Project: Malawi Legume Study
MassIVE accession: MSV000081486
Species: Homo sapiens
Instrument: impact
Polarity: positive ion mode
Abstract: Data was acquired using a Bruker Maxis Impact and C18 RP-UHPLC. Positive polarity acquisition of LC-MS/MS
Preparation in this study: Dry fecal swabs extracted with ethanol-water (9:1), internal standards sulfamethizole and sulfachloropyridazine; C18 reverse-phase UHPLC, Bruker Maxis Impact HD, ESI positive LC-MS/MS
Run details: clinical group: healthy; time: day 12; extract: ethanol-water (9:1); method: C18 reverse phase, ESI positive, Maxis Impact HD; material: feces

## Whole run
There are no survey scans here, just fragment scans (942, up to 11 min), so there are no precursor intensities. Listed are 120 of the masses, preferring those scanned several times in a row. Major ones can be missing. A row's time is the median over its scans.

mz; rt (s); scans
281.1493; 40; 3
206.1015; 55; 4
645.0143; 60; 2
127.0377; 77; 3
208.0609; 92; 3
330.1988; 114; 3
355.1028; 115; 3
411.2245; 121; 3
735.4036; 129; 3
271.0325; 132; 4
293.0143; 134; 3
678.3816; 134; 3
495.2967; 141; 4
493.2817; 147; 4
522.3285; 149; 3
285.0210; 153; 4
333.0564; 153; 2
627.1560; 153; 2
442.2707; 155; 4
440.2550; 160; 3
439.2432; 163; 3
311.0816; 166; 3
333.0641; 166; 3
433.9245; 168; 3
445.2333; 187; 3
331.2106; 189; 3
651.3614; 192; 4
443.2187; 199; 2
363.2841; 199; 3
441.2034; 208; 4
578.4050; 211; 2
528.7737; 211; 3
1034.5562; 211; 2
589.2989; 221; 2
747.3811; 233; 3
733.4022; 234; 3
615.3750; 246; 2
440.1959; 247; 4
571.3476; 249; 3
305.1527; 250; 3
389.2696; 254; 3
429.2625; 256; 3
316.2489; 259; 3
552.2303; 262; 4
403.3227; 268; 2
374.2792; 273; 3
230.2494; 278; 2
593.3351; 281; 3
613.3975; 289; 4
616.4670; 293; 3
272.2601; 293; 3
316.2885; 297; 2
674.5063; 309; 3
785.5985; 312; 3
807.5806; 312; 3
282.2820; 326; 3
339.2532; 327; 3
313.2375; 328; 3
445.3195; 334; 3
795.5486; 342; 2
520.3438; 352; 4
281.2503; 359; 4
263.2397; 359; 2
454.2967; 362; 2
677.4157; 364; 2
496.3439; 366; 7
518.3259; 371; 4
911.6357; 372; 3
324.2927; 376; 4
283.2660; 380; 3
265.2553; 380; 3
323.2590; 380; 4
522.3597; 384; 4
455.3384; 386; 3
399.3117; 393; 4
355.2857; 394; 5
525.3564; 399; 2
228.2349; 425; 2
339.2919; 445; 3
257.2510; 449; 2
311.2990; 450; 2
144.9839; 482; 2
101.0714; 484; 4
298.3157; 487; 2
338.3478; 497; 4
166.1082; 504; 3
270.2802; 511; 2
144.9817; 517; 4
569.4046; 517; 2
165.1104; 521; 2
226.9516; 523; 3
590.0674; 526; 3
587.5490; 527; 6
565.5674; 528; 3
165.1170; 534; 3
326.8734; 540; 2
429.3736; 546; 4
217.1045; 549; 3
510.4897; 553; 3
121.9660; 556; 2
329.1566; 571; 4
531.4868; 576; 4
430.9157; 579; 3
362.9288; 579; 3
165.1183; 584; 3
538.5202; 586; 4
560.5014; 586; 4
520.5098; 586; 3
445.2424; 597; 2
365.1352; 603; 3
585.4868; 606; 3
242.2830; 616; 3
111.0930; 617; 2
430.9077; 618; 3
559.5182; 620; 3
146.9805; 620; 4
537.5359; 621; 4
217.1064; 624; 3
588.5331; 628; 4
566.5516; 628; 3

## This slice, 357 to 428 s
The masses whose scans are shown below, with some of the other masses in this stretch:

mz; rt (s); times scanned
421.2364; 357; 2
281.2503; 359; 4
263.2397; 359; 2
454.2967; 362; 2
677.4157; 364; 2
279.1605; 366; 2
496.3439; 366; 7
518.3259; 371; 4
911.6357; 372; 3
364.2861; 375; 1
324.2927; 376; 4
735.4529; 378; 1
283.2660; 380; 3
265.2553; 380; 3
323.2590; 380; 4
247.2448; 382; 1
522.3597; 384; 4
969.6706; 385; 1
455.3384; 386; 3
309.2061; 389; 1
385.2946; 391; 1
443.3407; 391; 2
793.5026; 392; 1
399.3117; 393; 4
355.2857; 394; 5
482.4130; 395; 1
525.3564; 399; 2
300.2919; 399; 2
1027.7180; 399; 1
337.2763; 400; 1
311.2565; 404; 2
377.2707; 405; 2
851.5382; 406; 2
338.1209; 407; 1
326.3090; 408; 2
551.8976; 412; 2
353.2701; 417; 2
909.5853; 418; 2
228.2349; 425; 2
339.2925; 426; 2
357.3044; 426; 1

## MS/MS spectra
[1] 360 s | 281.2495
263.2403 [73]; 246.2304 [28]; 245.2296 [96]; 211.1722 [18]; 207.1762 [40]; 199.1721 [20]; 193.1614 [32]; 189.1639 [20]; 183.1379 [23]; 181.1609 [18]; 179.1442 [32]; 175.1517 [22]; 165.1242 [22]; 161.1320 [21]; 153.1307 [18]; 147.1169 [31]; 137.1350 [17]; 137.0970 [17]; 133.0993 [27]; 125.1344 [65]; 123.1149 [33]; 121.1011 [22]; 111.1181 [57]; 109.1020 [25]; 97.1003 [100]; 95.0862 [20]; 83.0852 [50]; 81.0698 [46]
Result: The ion is C18H33O2+. Confidence 1.00.
Annotated peaks:
  m/z 81.0698 C6H9+
  m/z 83.0852 C6H11+
  m/z 95.0862 C7H11+
  m/z 97.1003 C7H13+
  m/z 109.1020 C8H13+
  m/z 111.1181 C8H15+
  m/z 121.1011 C9H13+
  m/z 125.1344 C9H17+
  m/z 133.0993 C10H13+
  m/z 137.0970 C9H13O+
  m/z 147.1169 C11H15+
  m/z 179.1442 C12H19O+
  m/z 181.1609 C12H21O+
  m/z 183.1379 C11H19O2+ loss of C7H14
  m/z 207.1762 C14H23O+ loss of C4H10O

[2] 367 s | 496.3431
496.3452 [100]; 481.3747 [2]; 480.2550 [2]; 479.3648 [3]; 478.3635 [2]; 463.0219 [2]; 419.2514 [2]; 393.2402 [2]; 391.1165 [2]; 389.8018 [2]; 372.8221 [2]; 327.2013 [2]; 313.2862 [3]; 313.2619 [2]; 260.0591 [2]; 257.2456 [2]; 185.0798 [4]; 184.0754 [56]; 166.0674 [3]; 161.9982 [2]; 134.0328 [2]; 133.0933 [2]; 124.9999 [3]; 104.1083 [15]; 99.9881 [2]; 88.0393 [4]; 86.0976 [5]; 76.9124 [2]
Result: The ion is C24H51NO7P+. Confidence 0.97.
Annotated peaks:
  m/z 86.0976 C5H12N+
  m/z 88.0393 C3H6NO2+
  m/z 104.1083 C5H14NO+
  m/z 124.9999 C2H6O4P+
  m/z 313.2862 C23H37+
  m/z 496.3452 precursor

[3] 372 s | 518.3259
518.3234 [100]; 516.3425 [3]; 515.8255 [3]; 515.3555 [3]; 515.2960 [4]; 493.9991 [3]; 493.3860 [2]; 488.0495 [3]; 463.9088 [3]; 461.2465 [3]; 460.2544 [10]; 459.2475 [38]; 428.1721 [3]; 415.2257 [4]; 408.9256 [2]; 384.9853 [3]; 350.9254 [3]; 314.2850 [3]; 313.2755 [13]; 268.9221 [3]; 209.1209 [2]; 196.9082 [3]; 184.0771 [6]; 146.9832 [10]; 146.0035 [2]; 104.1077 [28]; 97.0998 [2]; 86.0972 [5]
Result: Probably LPC 16:0, C24H50NO7P, as [M+Na]+. Confidence 0.89.
Annotated peaks:
  m/z 86.0972 C5H12N+
  m/z 97.0998 C7H13+
  m/z 104.1077 C5H14NO+
  m/z 184.0771 C12H10NO+
  m/z 313.2755 C19H37O3+
  m/z 459.2475 C21H41NaO7P+ loss of C3H9N
  m/z 518.3234 precursor

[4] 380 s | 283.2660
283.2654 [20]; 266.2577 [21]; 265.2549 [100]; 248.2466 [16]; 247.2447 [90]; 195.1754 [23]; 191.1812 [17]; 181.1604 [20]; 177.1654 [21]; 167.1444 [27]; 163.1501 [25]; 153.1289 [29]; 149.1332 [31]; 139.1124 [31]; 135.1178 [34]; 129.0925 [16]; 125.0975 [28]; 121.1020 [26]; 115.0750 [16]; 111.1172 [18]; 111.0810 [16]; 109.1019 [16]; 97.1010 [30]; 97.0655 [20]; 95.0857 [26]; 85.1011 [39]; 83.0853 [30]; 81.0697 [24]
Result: Best ion formula, uncertain: C18H35O2+. Confidence 0.86.
Annotated peaks:
  m/z 81.0697 C6H9+
  m/z 83.0853 C6H11+
  m/z 85.1011 C6H13+
  m/z 95.0857 C7H11+
  m/z 97.0655 C6H9O+
  m/z 97.1010 C7H13+
  m/z 109.1019 C8H13+
  m/z 111.0810 C7H11O+
  m/z 111.1172 C8H15+
  m/z 115.0750 C6H11O2+
  m/z 121.1020 C9H13+
  m/z 125.0975 C8H13O+
  m/z 129.0925 C7H13O2+
  m/z 135.1178 C10H15+
  m/z 139.1124 C9H15O+
  m/z 149.1332 C11H17+
  m/z 153.1289 C10H17O+
  m/z 167.1444 C11H19O+
  m/z 181.1604 C12H21O+
  m/z 195.1754 C13H23O+ loss of C5H12O
  m/z 247.2447 C18H31+ loss of 2 H2O
  m/z 265.2549 C18H33O+ loss of H2O
  m/z 283.2654 precursor

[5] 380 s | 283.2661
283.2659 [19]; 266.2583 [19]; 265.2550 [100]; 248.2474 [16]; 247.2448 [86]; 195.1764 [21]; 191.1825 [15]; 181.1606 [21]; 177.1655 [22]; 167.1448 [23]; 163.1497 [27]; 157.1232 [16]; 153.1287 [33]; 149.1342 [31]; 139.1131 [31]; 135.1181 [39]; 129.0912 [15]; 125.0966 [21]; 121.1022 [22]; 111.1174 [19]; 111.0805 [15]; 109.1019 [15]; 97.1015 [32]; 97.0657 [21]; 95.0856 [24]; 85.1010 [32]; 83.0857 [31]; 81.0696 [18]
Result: Best ion formula, uncertain: C18H35O2+. Confidence 0.71.
Annotated peaks:
  m/z 81.0696 C6H9+
  m/z 83.0857 C6H11+
  m/z 85.1010 C6H13+
  m/z 95.0856 C7H11+
  m/z 97.0657 C6H9O+
  m/z 97.1015 C7H13+
  m/z 109.1019 C8H13+
  m/z 111.0805 C7H11O+
  m/z 111.1174 C8H15+
  m/z 121.1022 C9H13+
  m/z 125.0966 C8H13O+
  m/z 129.0912 C7H13O2+
  m/z 135.1181 C10H15+
  m/z 139.1131 C9H15O+
  m/z 149.1342 C11H17+
  m/z 153.1287 C10H17O+
  m/z 157.1232 C9H17O2+
  m/z 167.1448 C11H19O+
  m/z 181.1606 C12H21O+
  m/z 195.1764 C13H23O+ loss of C5H12O
  m/z 247.2448 C18H31+ loss of 2 H2O
  m/z 265.2550 C18H33O+ loss of H2O
  m/z 283.2659 precursor

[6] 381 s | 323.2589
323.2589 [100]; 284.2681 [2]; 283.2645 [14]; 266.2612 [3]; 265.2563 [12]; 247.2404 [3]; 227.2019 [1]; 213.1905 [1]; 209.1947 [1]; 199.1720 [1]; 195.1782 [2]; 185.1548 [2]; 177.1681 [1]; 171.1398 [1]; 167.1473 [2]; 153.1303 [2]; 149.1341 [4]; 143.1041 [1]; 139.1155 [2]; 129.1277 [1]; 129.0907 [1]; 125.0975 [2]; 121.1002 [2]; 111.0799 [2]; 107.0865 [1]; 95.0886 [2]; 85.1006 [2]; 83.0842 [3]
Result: Best ion formula, uncertain: C18H36NaO3+. Confidence 0.85.
Annotated peaks:
  m/z 83.0842 C6H11+
  m/z 85.1006 C6H13+
  m/z 107.0865 C8H11+
  m/z 125.0975 C8H13O+
  m/z 129.0907 C7H13O2+
  m/z 129.1277 C8H17O+
  m/z 149.1341 C11H17+
  m/z 171.1398 C10H19O2+
  m/z 185.1548 C11H21O2+
  m/z 227.2019 C14H27O2+ loss of C4H9NaO
  m/z 283.2645 C18H35O2+ loss of HNaO

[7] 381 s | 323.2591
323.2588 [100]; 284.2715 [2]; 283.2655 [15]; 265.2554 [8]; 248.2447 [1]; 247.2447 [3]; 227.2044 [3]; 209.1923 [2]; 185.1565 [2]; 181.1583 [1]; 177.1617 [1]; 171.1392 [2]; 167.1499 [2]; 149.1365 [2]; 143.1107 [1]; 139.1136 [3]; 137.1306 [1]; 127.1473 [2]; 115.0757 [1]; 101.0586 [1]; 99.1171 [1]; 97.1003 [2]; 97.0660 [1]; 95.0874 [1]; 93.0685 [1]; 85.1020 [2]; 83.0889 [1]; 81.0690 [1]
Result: Best ion formula, uncertain: C18H36NaO3+. Confidence 0.85.
Annotated peaks:
  m/z 85.1020 C6H13+
  m/z 95.0874 C7H11+
  m/z 97.0660 C6H9O+
  m/z 97.1003 C7H13+
  m/z 99.1171 C7H15+
  m/z 101.0586 C5H9O2+
  m/z 115.0757 C6H11O2+
  m/z 127.1473 C9H19+
  m/z 139.1136 C9H15O+
  m/z 171.1392 C10H19O2+
  m/z 209.1923 C14H25O+
  m/z 247.2447 C18H31+
  m/z 265.2554 C18H33O+
  m/z 283.2655 C18H35O2+ loss of HNaO
  m/z 323.2588 precursor

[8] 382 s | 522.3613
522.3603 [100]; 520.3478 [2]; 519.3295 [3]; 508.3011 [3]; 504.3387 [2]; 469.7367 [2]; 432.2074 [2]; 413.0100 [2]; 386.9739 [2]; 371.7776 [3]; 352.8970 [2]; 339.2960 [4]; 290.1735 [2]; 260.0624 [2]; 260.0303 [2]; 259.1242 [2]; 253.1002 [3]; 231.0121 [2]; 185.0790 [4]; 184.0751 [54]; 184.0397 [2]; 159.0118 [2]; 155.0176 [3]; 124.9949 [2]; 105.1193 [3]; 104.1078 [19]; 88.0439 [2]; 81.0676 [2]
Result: Best ion formula, uncertain: C26H53NO7P+. This scan alone may not settle the call. Confidence 0.86.
Annotated peaks:
  m/z 104.1078 C5H14NO+
  m/z 522.3603 precursor

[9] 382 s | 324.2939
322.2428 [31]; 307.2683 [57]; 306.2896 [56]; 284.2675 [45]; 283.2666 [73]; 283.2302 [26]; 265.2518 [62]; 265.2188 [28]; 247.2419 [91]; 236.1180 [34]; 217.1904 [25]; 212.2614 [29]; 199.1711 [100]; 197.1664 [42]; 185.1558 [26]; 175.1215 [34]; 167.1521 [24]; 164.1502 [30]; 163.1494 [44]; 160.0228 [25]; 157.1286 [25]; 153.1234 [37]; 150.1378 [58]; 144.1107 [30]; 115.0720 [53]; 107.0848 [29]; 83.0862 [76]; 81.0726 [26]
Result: The ion is C20H38NO2+. This scan alone may not settle the call.

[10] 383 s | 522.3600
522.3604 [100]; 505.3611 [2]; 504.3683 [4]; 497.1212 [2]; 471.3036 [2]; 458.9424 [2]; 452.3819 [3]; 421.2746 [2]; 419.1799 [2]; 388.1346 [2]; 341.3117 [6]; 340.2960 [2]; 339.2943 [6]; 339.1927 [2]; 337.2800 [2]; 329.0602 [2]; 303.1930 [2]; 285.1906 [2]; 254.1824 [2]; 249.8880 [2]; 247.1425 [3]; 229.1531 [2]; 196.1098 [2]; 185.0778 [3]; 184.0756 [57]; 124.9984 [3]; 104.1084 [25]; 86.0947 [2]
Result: Best ion formula, uncertain: C26H53NO7P+. Confidence 0.87.
Annotated peaks:
  m/z 104.1084 C5H14NO+
  m/z 124.9984 C2H6O4P+
  m/z 522.3604 precursor

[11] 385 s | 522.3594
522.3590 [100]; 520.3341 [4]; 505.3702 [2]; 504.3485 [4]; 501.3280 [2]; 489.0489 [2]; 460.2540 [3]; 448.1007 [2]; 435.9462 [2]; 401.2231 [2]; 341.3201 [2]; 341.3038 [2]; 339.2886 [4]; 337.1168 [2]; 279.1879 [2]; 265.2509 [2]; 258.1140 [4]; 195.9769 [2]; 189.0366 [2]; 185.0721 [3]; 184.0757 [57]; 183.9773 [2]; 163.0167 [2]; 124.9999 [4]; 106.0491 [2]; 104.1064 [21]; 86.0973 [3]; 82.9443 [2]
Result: Best ion formula, uncertain: C26H53NO7P+. This scan alone may not settle the call. Confidence 0.89.
Annotated peaks:
  m/z 86.0973 C5H12N+
  m/z 104.1064 C5H14NO+
  m/z 106.0491 C3H8NO3+
  m/z 124.9999 C2H6O4P+
  m/z 184.0757 C12H10NO+
  m/z 339.2886 C21H39O3+
  m/z 341.3201 C25H41+
  m/z 504.3485 C26H51NO6P+ loss of H2O
  m/z 522.3590 precursor

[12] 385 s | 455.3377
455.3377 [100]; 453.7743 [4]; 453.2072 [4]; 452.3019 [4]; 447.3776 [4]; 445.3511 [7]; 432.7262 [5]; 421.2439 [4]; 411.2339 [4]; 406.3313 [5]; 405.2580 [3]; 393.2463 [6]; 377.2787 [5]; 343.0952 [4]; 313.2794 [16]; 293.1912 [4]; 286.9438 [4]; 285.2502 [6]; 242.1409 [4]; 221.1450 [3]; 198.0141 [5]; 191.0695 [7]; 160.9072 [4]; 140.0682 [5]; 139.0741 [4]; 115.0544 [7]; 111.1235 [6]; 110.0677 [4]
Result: Best ion formula, uncertain: C24H48NaO6+. This scan alone may not settle the call.

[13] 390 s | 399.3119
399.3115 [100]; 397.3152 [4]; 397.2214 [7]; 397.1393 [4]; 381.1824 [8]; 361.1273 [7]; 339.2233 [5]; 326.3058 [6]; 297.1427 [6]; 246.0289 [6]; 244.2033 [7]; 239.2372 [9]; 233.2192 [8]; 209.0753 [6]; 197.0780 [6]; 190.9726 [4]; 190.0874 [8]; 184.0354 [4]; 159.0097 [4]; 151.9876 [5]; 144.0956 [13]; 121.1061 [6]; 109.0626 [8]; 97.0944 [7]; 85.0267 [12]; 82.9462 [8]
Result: Best ion formula, uncertain: C21H44NaO5+. Another ion of the same compound would help confirm this.

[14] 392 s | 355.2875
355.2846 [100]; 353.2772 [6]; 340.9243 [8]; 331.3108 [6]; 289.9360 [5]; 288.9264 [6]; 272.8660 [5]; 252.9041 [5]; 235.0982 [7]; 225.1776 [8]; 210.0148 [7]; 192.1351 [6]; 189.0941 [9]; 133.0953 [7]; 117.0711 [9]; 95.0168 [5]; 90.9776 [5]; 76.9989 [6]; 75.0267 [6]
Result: Best ion formula, uncertain: C21H39O4+. This scan alone may not settle the call.

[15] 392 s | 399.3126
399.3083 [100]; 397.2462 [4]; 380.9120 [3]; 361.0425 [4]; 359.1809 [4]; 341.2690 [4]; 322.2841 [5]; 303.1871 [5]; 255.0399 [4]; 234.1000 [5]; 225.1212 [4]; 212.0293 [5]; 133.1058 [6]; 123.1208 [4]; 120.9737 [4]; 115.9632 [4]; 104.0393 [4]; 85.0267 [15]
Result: Best ion formula, uncertain: C21H44NaO5+. Another ion of the same compound would help confirm this.

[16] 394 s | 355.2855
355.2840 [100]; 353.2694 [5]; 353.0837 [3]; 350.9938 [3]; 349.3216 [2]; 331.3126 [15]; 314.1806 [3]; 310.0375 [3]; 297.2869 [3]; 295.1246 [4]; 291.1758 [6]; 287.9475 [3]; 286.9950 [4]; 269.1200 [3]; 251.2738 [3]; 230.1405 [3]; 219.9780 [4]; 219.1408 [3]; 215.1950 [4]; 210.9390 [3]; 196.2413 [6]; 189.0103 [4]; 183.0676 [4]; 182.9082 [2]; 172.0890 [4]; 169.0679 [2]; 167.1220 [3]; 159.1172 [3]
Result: The ion is C21H39O4+. This scan alone may not settle the call.

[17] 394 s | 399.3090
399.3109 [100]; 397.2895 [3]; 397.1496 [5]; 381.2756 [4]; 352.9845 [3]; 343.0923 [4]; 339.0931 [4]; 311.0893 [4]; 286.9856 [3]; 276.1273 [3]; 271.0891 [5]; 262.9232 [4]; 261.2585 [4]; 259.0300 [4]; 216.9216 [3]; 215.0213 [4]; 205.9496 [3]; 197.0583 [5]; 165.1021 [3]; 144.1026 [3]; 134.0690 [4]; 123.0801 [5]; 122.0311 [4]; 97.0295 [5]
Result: The ion is C21H44NaO5+. Another ion of the same compound would help confirm this.

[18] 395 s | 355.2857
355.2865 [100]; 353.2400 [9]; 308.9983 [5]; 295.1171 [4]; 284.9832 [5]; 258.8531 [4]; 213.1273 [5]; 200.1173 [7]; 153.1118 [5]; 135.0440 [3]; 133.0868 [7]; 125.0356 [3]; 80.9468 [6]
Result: The ion is C21H39O4+. This scan alone may not settle the call.

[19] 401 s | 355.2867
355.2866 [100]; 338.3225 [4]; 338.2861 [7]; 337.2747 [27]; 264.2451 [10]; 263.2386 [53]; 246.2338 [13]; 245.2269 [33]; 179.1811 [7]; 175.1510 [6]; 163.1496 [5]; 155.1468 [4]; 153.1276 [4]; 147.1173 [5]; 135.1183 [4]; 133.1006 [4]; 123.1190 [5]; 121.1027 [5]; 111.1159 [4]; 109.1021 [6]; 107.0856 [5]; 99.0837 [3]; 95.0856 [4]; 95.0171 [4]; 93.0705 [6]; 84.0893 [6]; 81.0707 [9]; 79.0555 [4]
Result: Lipid MG 18:2 (C21H38O4, [M+H]+); chains and positions are not fixed. Confidence 0.93.
Annotated peaks:
  m/z 79.0555 C6H7+
  m/z 81.0707 C6H9+
  m/z 93.0705 C7H9+
  m/z 95.0856 C7H11+
  m/z 107.0856 C8H11+
  m/z 109.1021 C8H13+
  m/z 111.1159 C8H15+
  m/z 121.1027 C9H13+
  m/z 133.1006 C10H13+
  m/z 135.1183 C10H15+
  m/z 147.1173 C11H15+
  m/z 153.1276 C10H17O+
  m/z 163.1496 C12H19+
  m/z 179.1811 C13H23+
  m/z 245.2269 C18H29+
  m/z 263.2386 C18H31O+ loss of C3H8O3
  m/z 337.2747 C21H37O3+ loss of H2O
  m/z 355.2866 precursor

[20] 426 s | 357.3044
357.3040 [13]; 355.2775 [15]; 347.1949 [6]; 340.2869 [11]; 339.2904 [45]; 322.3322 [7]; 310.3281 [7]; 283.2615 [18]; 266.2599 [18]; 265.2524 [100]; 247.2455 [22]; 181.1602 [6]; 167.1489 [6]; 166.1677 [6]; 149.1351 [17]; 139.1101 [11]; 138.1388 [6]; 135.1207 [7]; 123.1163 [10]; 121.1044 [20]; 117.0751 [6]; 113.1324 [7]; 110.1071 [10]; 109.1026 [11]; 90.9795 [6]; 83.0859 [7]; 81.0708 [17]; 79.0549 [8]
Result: Likely formula C21H40O4 ([M+H]+, ion C21H41O4+). Confidence 0.94. Likely class: Glycerolipids.
Annotated peaks:
  m/z 79.0549 C6H7+
  m/z 81.0708 C6H9+
  m/z 83.0859 C6H11+
  m/z 109.1026 C8H13+
  m/z 113.1324 C8H17+
  m/z 123.1163 C9H15+
  m/z 139.1101 C9H15O+
  m/z 181.1602 C12H21O+
  m/z 265.2524 C18H33O+ loss of C3H8O3
  m/z 283.2615 C18H35O2+ loss of C3H6O2
  m/z 339.2904 C21H39O3+ loss of H2O
  m/z 357.3040 precursor

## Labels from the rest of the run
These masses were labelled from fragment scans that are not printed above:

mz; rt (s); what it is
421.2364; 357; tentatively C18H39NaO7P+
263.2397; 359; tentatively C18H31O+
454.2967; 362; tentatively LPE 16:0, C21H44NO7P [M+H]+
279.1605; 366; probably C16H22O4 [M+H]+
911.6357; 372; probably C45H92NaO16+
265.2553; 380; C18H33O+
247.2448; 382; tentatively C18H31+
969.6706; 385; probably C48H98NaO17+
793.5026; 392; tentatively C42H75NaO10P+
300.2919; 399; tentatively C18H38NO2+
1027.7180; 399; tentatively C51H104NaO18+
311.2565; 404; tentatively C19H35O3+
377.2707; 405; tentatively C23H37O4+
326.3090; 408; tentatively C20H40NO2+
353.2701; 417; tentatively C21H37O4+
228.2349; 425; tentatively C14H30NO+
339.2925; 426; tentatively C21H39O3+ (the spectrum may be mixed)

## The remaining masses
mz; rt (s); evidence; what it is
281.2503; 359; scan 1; C18H33O2+
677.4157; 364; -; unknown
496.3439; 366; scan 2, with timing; probably [M+H]+ of the molecule that gives 518.3259 (likely LPC 16:0)
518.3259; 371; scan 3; likely LPC 16:0, C24H50NO7P [M+Na]+
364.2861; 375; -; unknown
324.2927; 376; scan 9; probably C20H38NO2+
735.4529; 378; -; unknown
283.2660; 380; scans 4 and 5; tentatively C18H35O2+
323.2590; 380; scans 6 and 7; tentatively C18H36NaO3+
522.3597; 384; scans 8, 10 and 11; tentatively C26H53NO7P+
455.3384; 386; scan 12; tentatively C24H48NaO6+
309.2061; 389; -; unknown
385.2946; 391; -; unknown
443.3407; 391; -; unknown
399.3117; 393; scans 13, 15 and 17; tentatively C21H44NaO5+
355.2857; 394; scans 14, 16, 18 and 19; MG 18:2, C21H38O4 [M+H]+
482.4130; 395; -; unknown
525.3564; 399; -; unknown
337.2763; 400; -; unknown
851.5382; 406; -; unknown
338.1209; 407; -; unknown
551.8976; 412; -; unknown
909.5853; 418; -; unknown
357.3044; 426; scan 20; probably C21H40O4 [M+H]+

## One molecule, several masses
- At 371 s, 2 masses probably come from one molecule, likely LPC 16:0 (C24H50NO7P): 518.3259 [M+Na]+ and 496.3439 [M+H]+.